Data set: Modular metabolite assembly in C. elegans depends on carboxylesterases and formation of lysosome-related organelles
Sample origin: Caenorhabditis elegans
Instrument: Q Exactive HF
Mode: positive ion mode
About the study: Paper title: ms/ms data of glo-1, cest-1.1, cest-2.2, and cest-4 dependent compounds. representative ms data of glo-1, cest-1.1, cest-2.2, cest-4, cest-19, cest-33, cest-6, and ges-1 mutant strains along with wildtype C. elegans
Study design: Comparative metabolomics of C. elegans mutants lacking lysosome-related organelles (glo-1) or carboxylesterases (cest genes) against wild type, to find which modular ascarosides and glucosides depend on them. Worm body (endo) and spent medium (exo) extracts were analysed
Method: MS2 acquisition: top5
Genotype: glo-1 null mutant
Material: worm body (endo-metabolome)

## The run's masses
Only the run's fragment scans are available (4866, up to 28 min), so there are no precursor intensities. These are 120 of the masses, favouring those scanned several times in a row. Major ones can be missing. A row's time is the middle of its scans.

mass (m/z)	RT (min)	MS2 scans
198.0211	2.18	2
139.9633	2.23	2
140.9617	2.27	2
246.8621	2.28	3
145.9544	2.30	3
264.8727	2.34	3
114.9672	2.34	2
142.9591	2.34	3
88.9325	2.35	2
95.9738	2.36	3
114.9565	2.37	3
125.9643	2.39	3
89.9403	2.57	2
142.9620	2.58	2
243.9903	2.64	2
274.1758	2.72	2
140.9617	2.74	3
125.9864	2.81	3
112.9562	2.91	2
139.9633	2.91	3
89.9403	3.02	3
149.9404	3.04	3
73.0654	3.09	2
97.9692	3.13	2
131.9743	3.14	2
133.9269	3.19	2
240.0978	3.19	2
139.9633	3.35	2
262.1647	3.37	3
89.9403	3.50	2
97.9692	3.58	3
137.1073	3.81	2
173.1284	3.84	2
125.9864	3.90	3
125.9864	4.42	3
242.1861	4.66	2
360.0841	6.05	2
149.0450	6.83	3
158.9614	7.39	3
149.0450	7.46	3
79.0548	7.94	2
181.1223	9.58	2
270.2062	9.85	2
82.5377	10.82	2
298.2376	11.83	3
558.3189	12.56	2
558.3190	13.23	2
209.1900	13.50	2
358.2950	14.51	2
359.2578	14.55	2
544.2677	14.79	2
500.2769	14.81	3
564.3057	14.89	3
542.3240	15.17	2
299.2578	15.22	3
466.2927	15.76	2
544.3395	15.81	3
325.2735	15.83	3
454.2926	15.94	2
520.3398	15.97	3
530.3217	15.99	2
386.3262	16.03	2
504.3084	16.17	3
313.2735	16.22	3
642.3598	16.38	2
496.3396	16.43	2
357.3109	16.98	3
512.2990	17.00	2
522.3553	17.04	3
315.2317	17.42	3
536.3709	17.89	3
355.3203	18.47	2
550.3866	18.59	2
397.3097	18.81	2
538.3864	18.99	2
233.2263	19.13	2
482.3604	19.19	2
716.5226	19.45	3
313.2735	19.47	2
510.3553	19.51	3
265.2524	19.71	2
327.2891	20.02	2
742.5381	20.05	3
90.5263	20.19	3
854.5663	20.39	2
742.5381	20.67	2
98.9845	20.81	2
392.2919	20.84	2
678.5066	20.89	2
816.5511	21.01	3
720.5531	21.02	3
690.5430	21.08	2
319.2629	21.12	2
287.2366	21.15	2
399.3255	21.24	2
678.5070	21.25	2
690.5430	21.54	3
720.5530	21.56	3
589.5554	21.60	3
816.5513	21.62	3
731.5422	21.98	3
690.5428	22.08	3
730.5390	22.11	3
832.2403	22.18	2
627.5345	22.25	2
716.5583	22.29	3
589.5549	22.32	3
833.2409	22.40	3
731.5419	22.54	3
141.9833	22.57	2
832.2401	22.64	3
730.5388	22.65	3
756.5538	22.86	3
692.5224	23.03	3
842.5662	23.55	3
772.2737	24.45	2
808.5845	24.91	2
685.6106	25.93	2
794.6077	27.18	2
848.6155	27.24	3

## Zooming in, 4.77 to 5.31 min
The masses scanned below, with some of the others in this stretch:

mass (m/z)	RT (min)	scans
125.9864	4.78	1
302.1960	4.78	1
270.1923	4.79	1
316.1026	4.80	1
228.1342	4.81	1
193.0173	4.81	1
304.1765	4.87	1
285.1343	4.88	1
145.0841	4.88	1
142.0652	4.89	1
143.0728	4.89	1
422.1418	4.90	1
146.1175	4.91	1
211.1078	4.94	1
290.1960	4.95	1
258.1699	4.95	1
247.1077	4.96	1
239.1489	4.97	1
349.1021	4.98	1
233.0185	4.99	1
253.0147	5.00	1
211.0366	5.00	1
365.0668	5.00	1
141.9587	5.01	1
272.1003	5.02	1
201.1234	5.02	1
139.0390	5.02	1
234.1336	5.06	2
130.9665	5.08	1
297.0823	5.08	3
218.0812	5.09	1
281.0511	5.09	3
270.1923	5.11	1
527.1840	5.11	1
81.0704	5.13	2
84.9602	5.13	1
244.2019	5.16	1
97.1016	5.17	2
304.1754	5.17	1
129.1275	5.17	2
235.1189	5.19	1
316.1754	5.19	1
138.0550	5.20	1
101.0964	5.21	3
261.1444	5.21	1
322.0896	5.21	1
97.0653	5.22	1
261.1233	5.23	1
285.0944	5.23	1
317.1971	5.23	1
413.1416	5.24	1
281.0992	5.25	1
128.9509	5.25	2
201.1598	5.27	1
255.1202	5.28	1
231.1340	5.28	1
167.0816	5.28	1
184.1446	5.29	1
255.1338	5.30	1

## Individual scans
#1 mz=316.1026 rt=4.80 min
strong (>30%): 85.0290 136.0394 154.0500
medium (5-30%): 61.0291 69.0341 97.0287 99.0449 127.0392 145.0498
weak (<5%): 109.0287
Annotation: Composition C13H18NO8+; not identified further. (p = 1.00).
Fragment ions: 61.0291 C2H5O2+; 69.0341 C4H5O+; 85.0290 C4H5O2+; 97.0287 C5H5O2+; 99.0449 C5H7O2+; 109.0287 C6H5O2+; 127.0392 C6H7O3+; 136.0394 C7H6NO2+; 145.0498 C6H9O4+; 154.0500 C7H8NO3+

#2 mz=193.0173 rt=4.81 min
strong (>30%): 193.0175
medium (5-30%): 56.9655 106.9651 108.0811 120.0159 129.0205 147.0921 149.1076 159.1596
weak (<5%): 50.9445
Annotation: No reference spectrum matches. No formula scored well.

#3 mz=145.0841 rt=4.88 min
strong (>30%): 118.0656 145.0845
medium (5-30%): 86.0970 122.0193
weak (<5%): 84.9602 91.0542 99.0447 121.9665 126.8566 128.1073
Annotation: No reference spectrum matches. No formula scored well.

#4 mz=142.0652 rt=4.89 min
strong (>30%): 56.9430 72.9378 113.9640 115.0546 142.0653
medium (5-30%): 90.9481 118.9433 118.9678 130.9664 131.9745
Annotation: Composition C10H8N+; not identified further. Another ion of the same compound would help confirm this. Some main peaks are unassigned, so the spectrum may be mixed.

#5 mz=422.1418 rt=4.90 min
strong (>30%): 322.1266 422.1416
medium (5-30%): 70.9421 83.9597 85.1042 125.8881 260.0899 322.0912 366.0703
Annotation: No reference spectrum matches. Tentative formulas, best first: C18H25NNaO9+, score 0.14. Neutral losses: C6H10O5 to 260.0899.

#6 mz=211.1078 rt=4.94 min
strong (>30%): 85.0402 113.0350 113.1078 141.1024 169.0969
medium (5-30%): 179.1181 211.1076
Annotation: Composition C10H15N2O3+; not identified further. (p = 0.94). Class: Carboxylic acids and derivatives.
Fragment ions: 85.0402 C3H5N2O+; 113.0350 C4H5N2O2+ (C6H10O lost); 113.1078 C6H13N2+ (C4H2O3 lost); 141.1024 C7H13N2O+ (C3H2O2 lost); 169.0969 C8H13N2O2+ (C2H2O lost); 211.1076 C10H15N2O3+ (precursor)

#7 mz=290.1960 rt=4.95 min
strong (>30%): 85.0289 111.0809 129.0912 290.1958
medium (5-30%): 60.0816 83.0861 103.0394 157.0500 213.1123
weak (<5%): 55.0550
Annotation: Fragments are those of a acylcarnitine. Mass fits CAR 7:0;O, C14H27NO5, as [M+H]+.
Fragment ions: 55.0550 C4H7+; 60.0816 C3H10N+; 83.0861 C6H11+; 85.0289 C4H5O2+; 103.0394 C4H7O3+; 111.0809 C7H11O+; 129.0912 C7H13O2+; 157.0500 C7H9O4+; 213.1123 C11H17O4+; 290.1958 C14H28NO5+ (precursor)

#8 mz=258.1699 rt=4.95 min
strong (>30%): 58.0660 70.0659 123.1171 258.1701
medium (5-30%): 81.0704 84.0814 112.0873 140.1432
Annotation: C13H24NO4+; most likely C13H23NO4 as [M+H]+. No structure assigned. (p = 0.93).
Possible structures for C13H23NO4 [M+H]+ (probability): 4-oxo-4-(2,2,6,6-tetramethylpiperidin-4-yl)oxybutanoic acid, CC1(C)CC(OC(=O)CCC(=O)O)CC(C)(C)N1: 0.37; COC(=O)CC(=O)OC1CC(C)(C)NC(C)(C)C1: 0.03; something else: 0.60
Fragment ions: 58.0660 C3H8N+; 70.0659 C4H8N+; 81.0704 C6H9+; 84.0814 C5H10N+; 123.1171 C9H15+; 140.1432 C9H18N+; 258.1701 C13H24NO4+ (precursor)

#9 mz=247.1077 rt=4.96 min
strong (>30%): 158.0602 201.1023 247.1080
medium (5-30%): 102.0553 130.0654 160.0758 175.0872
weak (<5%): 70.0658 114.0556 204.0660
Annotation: C13H15N2O3+; most likely C13H14N2O3 as [M+H]+. No structure assigned. (p = 0.86). Class: Carboxylic acids and derivatives.
Fragment ions: 70.0658 C4H8N+; 102.0553 C4H8NO2+; 114.0556 C5H8NO2+; 130.0654 C9H8N+; 158.0602 C10H8NO+ (C3H7NO2 lost); 160.0758 C10H10NO+ (C3H5NO2 lost); 175.0872 C10H11N2O+ (C3H4O2 lost); 201.1023 C12H13N2O+ (CH2O2 lost); 247.1080 C13H15N2O3+ (precursor)

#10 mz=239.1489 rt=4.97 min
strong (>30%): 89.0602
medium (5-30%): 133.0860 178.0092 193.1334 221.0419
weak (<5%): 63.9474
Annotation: [M+H]+ of C10H22O6, probably pentaethylene glycol, OCCOCCOCCOCCOCCO. (p = 0.87).
Possible structures for C10H22O6 [M+H]+ (probability): pentaethylene glycol, OCCOCCOCCOCCOCCO: 0.87; something else: 0.13
Fragment ions: 89.0602 C4H9O2+; 133.0860 C6H13O3+

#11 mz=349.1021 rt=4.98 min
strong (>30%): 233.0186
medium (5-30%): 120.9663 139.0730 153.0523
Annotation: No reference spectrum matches. No formula scored well.

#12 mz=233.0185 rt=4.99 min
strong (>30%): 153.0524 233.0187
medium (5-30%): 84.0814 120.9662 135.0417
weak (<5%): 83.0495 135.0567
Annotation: Composition C6H11NaO6P+; not identified further. Another ion of the same compound would help confirm this. (p = 0.96).
Fragment ions: 83.0495 C5H7O+; 135.0417 C6H8NaO2+ (H3PO4 lost); 153.0524 C6H10NaO3+ (HPO3 lost); 233.0187 C6H11NaO6P+ (precursor)

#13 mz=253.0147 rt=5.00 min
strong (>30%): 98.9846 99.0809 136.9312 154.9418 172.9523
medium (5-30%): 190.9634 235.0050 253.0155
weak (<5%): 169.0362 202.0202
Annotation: Likely inorganic or metal-containing ion. (p = 0.65)

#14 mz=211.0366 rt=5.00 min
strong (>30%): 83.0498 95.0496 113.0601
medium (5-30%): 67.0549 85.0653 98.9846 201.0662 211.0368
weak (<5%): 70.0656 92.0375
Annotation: Composition C6H12O6P+; not identified further. (p = 0.98).
Possible structures for C6H11O6P [M+H]+ (probability): CC1OC2COP(=O)(O)OC2C1O: 0.07; CC1(O)COC2COP(=O)(O)OC21: 0.07; something else: 0.86
Fragment ions: 67.0549 C5H7+; 83.0498 C5H7O+; 85.0653 C5H9O+; 95.0496 C6H7O+; 98.9846 H4O4P+; 113.0601 C6H9O2+ (H3PO4 lost); 211.0368 C6H12O6P+ (precursor)

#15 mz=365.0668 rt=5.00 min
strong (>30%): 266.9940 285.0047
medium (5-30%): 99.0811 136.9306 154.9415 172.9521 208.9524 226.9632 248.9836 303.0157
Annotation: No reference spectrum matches. Tentative formulas, best first: C15H18NaO7S+, score 0.16. Low-mass fragments fit 99.0811 C6H11O+.

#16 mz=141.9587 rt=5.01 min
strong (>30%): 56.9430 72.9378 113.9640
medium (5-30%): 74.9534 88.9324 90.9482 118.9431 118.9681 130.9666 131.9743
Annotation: Likely inorganic or metal-containing ion. (p = 0.80)

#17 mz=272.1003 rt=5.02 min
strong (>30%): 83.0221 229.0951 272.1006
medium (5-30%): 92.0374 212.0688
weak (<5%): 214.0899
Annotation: C12H15N3NaO3+; most likely C12H15N3O3 as [M+Na]+. No structure assigned. (p = 0.82).
Fragment ions: 212.0688 C11H11NNaO2+ (CH4N2O lost); 229.0951 C11H14N2NaO2+ (HNCO lost); 272.1006 C12H15N3NaO3+ (precursor)

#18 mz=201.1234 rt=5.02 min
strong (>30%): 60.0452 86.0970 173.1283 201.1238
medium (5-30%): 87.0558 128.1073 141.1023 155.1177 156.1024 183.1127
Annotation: C9H17N2O3+; most likely C9H16N2O3 as [M+H]+. No structure assigned. (p = 0.89).
Fragment ions: 60.0452 C2H6NO+; 86.0970 C5H12N+; 87.0558 C3H7N2O+; 128.1073 C7H14NO+ (C2H3NO2 lost); 141.1023 C7H13N2O+ (C2H4O2 lost); 155.1177 C8H15N2O+ (CH2O2 lost); 156.1024 C8H14NO2+ (CH3NO lost); 173.1283 C8H17N2O2+ (CO lost); 183.1127 C9H15N2O2+ (H2O lost); 201.1238 C9H17N2O3+ (precursor)

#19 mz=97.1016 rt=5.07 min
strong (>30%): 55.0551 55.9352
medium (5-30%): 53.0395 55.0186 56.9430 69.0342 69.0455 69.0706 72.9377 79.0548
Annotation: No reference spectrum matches. No formula scored well. Neutral losses: C2H4 to 69.0706, C3H6 to 55.0551. Low-mass fragments fit 69.0706 C5H9+.

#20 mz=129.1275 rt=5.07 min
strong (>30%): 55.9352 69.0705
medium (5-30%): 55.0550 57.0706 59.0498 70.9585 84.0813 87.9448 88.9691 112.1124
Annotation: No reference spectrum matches. No formula scored well. Low-mass fragments fit 84.0813 C5H10N+, 69.0705 C5H9+, 59.0498 C3H7O+, 57.0706 C4H9+, 55.0550 C4H7+.

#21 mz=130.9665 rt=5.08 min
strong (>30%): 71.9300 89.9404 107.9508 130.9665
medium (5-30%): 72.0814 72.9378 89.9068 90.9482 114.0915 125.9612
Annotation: Likely inorganic or metal-containing ion. (p = 0.80)

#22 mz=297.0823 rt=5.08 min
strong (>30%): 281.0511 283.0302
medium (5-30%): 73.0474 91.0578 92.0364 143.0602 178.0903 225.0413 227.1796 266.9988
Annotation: Likely iron adduct ion: FeC10H25O4S+. (p = 0.68)

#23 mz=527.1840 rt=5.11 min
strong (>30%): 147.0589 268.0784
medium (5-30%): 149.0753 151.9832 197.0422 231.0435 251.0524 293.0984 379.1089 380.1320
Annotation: C19H35N4O9S2+; most likely C19H34N4O9S2 as [M+H]+. No structure assigned. (p = 0.92).
Possible structures for C19H34N4O9S2 [M+H]+ (probability): CC(C)(CO)C(O)C(=O)NCCC(=O)NCCSSCC(NC(=O)CCC(N)C(=O)O)C(=O)O (in silico): 0.21; something else: 0.79
Fragment ions: 147.0589 C5H11N2OS+; 149.0753 C5H13N2OS+; 268.0784 C7H14N3O8+; 293.0984 C10H17N2O8+; 379.1089 C16H19N4O5S+; 380.1320 C14H26N3O5S2+

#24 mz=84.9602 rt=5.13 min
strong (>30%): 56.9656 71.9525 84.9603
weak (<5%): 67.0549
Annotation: Likely inorganic or metal-containing ion. (p = 0.80)

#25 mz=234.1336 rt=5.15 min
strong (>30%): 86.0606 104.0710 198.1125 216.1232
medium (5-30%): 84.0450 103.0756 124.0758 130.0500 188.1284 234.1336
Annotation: [M+H]+ of C10H19NO5. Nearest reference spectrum Hopantenic acid, CC(C)(CO)C(O)C(=O)NCCCC(=O)O; the fit is partial, so an isomer is as likely.
Fragment ions: 84.0450 C4H6NO+; 86.0606 C4H8NO+; 103.0756 C5H11O2+; 104.0710 C4H10NO2+; 130.0500 C5H8NO3+; 198.1125 C10H16NO3+ (2 H2O lost); 216.1232 C10H18NO4+ (H2O lost); 234.1336 C10H20NO5+ (precursor)

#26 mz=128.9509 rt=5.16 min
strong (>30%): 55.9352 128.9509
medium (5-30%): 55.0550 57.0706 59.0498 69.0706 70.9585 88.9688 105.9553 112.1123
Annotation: Likely iron adduct ion: FeC2H3NO2+. (p = 0.97)

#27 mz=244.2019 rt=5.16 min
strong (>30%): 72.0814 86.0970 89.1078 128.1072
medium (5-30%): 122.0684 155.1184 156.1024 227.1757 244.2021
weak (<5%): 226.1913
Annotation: C12H26N3O2+; most likely C12H25N3O2 as [M+H]+. No structure assigned. (p = 0.99).
Possible structures for C12H25N3O2 [M+H]+ (probability): CC(=O)NC(CC(C)C)C(=O)NCCCCN (in silico): 0.12; CCC(C)C(NC(C)=O)C(=O)NCCCCN (in silico): 0.06; something else: 0.82
Fragment ions: 72.0814 C4H10N+; 86.0970 C5H12N+; 89.1078 C4H13N2+; 128.1072 C7H14NO+; 155.1184 C8H15N2O+ (C4H11NO lost); 156.1024 C8H14NO2+ (C4H12N2 lost); 227.1757 C12H23N2O2+ (NH3 lost); 244.2021 C12H26N3O2+ (precursor)

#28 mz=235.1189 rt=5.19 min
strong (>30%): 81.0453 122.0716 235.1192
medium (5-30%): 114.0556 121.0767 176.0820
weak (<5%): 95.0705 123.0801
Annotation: Composition C11H15N4O2+; not identified further. (p = 0.97).
Fragment ions: 81.0453 C4H5N2+; 114.0556 C5H8NO2+; 121.0767 C7H9N2+; 122.0716 C6H8N3+; 123.0801 C8H11O+; 176.0820 C9H10N3O+ (C2H5NO lost); 235.1192 C11H15N4O2+ (precursor)

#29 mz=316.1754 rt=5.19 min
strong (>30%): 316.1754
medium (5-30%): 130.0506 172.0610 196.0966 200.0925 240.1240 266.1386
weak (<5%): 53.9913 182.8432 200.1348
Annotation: Tentative composition C15H26NO6+. (p = 0.71).
Fragment ions: 130.0506 C5H8NO3+; 172.0610 C7H10NO4+; 200.0925 C9H14NO4+; 240.1240 C12H18NO4+ (C3H8O2 lost); 316.1754 C15H26NO6+ (precursor)

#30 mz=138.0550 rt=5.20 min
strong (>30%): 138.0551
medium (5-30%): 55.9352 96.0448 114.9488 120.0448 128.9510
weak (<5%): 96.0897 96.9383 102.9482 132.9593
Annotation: Composition C7H8NO2+; not identified further.

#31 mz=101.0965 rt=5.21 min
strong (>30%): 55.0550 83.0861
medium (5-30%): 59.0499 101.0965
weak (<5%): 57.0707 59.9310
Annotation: C6H13O+; most likely C6H12O as [M+H]+. No structure assigned. (p = 0.74).
Fragment ions: 55.0550 C4H7+ (C2H6O lost); 57.0707 C4H9+ (C2H4O lost); 59.0499 C3H7O+ (C3H6 lost); 83.0861 C6H11+ (H2O lost); 101.0965 C6H13O+ (precursor)

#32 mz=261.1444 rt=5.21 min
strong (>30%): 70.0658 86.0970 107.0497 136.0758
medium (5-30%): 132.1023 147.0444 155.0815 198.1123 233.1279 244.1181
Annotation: Tentatively gamma-Glutamylleucine, CC(C)CC(NC(=O)CCC(N)C(=O)O)C(=O)O or a related isomer (C11H20N2O5, [M+H]+). (p = 0.67). Class: Carboxylic acids and derivatives.
Possible structures for C11H20N2O5 [M+H]+ (probability): gamma-Glutamylleucine, CC(C)CC(NC(=O)CCC(N)C(=O)O)C(=O)O: 0.22; gamma-Glu-Ile, CCC(C)C(NC(=O)CCC(N)C(=O)O)C(=O)O: 0.05; something else: 0.73
Fragment ions: 70.0658 C4H8N+; 86.0970 C5H12N+; 107.0497 C7H7O+; 132.1023 C6H14NO2+; 136.0758 C8H10NO+; 147.0444 C9H7O2+; 155.0815 C7H11N2O2+; 244.1181 C11H18NO5+ (NH3 lost)

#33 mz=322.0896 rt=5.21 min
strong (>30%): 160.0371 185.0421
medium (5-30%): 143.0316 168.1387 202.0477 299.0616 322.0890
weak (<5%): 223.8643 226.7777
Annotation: C13H17NNaO7+; most likely C13H17NO7 as [M+Na]+. No structure assigned. (p = 0.98).
Possible structures for C13H17NO7 [M+Na]+ (probability): anthraniloyl-O-glucose, Nc1ccccc1C(=O)OC1OC(CO)C(O)C(O)C1O: 0.26; O=C(O)c1ccccc1NC1OC(CO)C(O)C(O)C1O: 0.07; something else: 0.67
Fragment ions: 143.0316 C4H8NaO4+; 160.0371 C7H7NNaO2+; 185.0421 C6H10NaO5+; 202.0477 C9H9NNaO3+; 322.0890 C13H17NNaO7+ (precursor)

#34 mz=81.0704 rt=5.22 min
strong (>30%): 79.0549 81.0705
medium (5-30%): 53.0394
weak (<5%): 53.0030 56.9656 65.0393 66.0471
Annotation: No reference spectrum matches. No formula scored well. Neutral losses: C2H4 to 53.0394. Low-mass fragments fit 79.0549 C6H7+.

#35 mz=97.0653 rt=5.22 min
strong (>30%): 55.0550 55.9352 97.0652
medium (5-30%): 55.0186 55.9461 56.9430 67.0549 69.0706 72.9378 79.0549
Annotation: Tentative composition C6H9O+. (p = 0.81).
Fragment ions: 55.0186 C3H3O+ (C3H6 lost); 55.0550 C4H7+ (C2H2O lost); 67.0549 C5H7+ (CH2O lost); 69.0706 C5H9+ (CO lost); 79.0549 C6H7+ (H2O lost); 97.0652 C6H9O+ (precursor)

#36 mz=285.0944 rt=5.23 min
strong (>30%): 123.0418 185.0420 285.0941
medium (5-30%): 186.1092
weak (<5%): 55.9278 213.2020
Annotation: Tentative composition C11H18NaO7+. (p = 0.88).
Possible structures for C11H18O7 [M+Na]+ (probability): CCC=CC(=O)OC1OC(CO)C(O)C(O)C1O (in silico): 0.10; CC(C)=CC(=O)OC1OC(CO)C(O)C(O)C1O: 0.04; C=C(CC)C(=O)OC1OC(CO)C(O)C(O)C1O (in silico): 0.04; CC=C(C)C(=O)OC1OC(CO)C(O)C(O)C1O (in silico): 0.03; something else: 0.79
Fragment ions: 123.0418 C5H8NaO2+; 185.0420 C6H10NaO5+; 285.0941 C11H18NaO7+ (precursor)

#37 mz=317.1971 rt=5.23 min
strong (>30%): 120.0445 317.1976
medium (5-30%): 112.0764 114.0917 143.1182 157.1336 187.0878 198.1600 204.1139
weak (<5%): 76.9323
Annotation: Tentative composition C17H25N4O2+. (p = 0.51).
Possible structures for C17H24N4O2 [M+H]+ (probability): CC(=O)NCCCCN1CCCN2C(=O)c3ccccc3NC12 (in silico): 0.16; something else: 0.84
Fragment ions: 112.0764 C6H10NO+; 114.0917 C6H12NO+; 120.0445 C7H6NO+; 143.1182 C7H15N2O+; 157.1336 C8H17N2O+; 187.0878 C11H11N2O+; 198.1600 C10H20N3O+; 204.1139 C11H14N3O+; 317.1976 C17H25N4O2+ (precursor)

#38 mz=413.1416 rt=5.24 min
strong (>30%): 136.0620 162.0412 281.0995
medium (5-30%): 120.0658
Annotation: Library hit: N6-Threonylcarbamoyladenosine; C15H20N6O8; [M+H]+; CC(O)C(NC(=O)Nc1ncnc2c1ncn2C1OC(CO)C(O)C1O)C(=O)O.
Fragment ions: 120.0658 C4H10NO3+

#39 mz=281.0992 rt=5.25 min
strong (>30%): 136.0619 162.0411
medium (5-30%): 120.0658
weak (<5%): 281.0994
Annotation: C10H13N6O4+; most likely C10H12N6O4 as [M+H]+. No structure assigned. (p = 1.00).
Possible structures for C10H12N6O4 [M+H]+ (probability): 3-hydroxy-2-(7H-purin-6-ylcarbamoylamino)butanoic acid, CC(O)C(NC(=O)Nc1ncnc2nc[nH]c12)C(=O)O: 0.39; something else: 0.61
Fragment ions: 120.0658 C4H10NO3+; 162.0411 C6H4N5O+; 281.0994 C10H13N6O4+ (precursor)

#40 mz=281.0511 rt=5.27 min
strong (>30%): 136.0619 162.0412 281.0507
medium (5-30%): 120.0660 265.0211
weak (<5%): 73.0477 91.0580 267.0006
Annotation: Likely magnesium adduct ion: MgC8H16NO6Cl+. (p = 0.53)

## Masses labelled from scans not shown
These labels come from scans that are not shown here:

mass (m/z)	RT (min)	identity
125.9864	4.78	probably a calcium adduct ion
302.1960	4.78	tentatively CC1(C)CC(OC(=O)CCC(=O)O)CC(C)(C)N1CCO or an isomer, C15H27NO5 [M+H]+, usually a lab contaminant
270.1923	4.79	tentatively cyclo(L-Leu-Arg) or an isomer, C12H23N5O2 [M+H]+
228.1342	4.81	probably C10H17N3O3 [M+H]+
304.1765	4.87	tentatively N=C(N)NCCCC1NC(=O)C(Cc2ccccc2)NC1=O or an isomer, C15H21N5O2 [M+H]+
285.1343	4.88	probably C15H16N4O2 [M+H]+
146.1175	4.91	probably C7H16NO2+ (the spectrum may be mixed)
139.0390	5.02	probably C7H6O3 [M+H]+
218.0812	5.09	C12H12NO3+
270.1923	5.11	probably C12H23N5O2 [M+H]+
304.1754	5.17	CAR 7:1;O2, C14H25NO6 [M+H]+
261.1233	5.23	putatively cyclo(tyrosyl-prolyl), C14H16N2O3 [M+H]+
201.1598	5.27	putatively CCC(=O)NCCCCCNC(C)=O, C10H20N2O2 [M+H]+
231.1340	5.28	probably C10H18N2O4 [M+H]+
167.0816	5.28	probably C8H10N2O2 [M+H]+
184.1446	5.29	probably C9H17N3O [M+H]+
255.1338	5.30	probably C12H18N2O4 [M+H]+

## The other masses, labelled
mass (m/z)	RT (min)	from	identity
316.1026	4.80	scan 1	C13H18NO8+
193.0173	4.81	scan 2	unassigned
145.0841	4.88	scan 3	unassigned
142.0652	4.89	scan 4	probably C10H8N+ (the spectrum may be mixed)
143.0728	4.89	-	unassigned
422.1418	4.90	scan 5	unassigned
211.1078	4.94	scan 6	C10H15N2O3+
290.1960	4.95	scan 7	CAR 7:0;O, C14H27NO5 [M+H]+
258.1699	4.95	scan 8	probably C13H23NO4 [M+H]+
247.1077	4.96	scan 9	probably C13H14N2O3 [M+H]+
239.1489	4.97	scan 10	likely pentaethylene glycol, C10H22O6 [M+H]+, usually a lab contaminant
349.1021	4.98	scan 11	unassigned
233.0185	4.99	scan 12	probably C6H11NaO6P+
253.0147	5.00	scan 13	probably an inorganic or metal-containing ion
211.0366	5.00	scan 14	C6H12O6P+
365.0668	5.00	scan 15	unassigned
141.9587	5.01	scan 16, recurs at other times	probably an inorganic or metal-containing ion (perhaps background, or a peak's tail)
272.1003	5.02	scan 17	probably C12H15N3O3 [M+Na]+
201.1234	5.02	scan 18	probably C9H16N2O3 [M+H]+
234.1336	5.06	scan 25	tentatively Hopantenic acid or an isomer, C10H19NO5 [M+H]+
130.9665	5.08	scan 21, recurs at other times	probably an inorganic or metal-containing ion (perhaps background, or a peak's tail)
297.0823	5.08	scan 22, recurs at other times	probably an iron adduct ion (perhaps background, or a peak's tail)
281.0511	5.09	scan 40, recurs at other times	probably a magnesium adduct ion (perhaps background, or a peak's tail)
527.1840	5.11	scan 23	probably C19H34N4O9S2 [M+H]+
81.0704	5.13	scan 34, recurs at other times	unassigned (perhaps background, or a peak's tail)
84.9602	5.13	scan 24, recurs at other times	probably an inorganic or metal-containing ion (perhaps background, or a peak's tail)
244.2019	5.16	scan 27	probably C12H25N3O2 [M+H]+
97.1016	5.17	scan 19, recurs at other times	unassigned (perhaps background, or a peak's tail)
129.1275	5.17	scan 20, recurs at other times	unassigned (perhaps background, or a peak's tail)
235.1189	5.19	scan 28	C11H15N4O2+
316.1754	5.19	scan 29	tentatively C15H26NO6+
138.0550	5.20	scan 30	probably C7H8NO2+
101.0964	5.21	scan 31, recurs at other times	probably C6H12O [M+H]+ (perhaps background, or a peak's tail)
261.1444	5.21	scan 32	tentatively gamma-Glutamylleucine or an isomer, C11H20N2O5 [M+H]+
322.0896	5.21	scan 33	probably C13H17NO7 [M+Na]+
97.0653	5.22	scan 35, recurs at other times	tentatively C6H9O+ (perhaps background, or a peak's tail)
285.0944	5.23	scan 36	tentatively C11H18NaO7+
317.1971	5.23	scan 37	tentatively C17H25N4O2+
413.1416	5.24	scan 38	putatively N6-Threonylcarbamoyladenosine, C15H20N6O8 [M+H]+
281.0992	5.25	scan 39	probably C10H12N6O4 [M+H]+
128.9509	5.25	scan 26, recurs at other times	probably an iron adduct ion (perhaps background, or a peak's tail)
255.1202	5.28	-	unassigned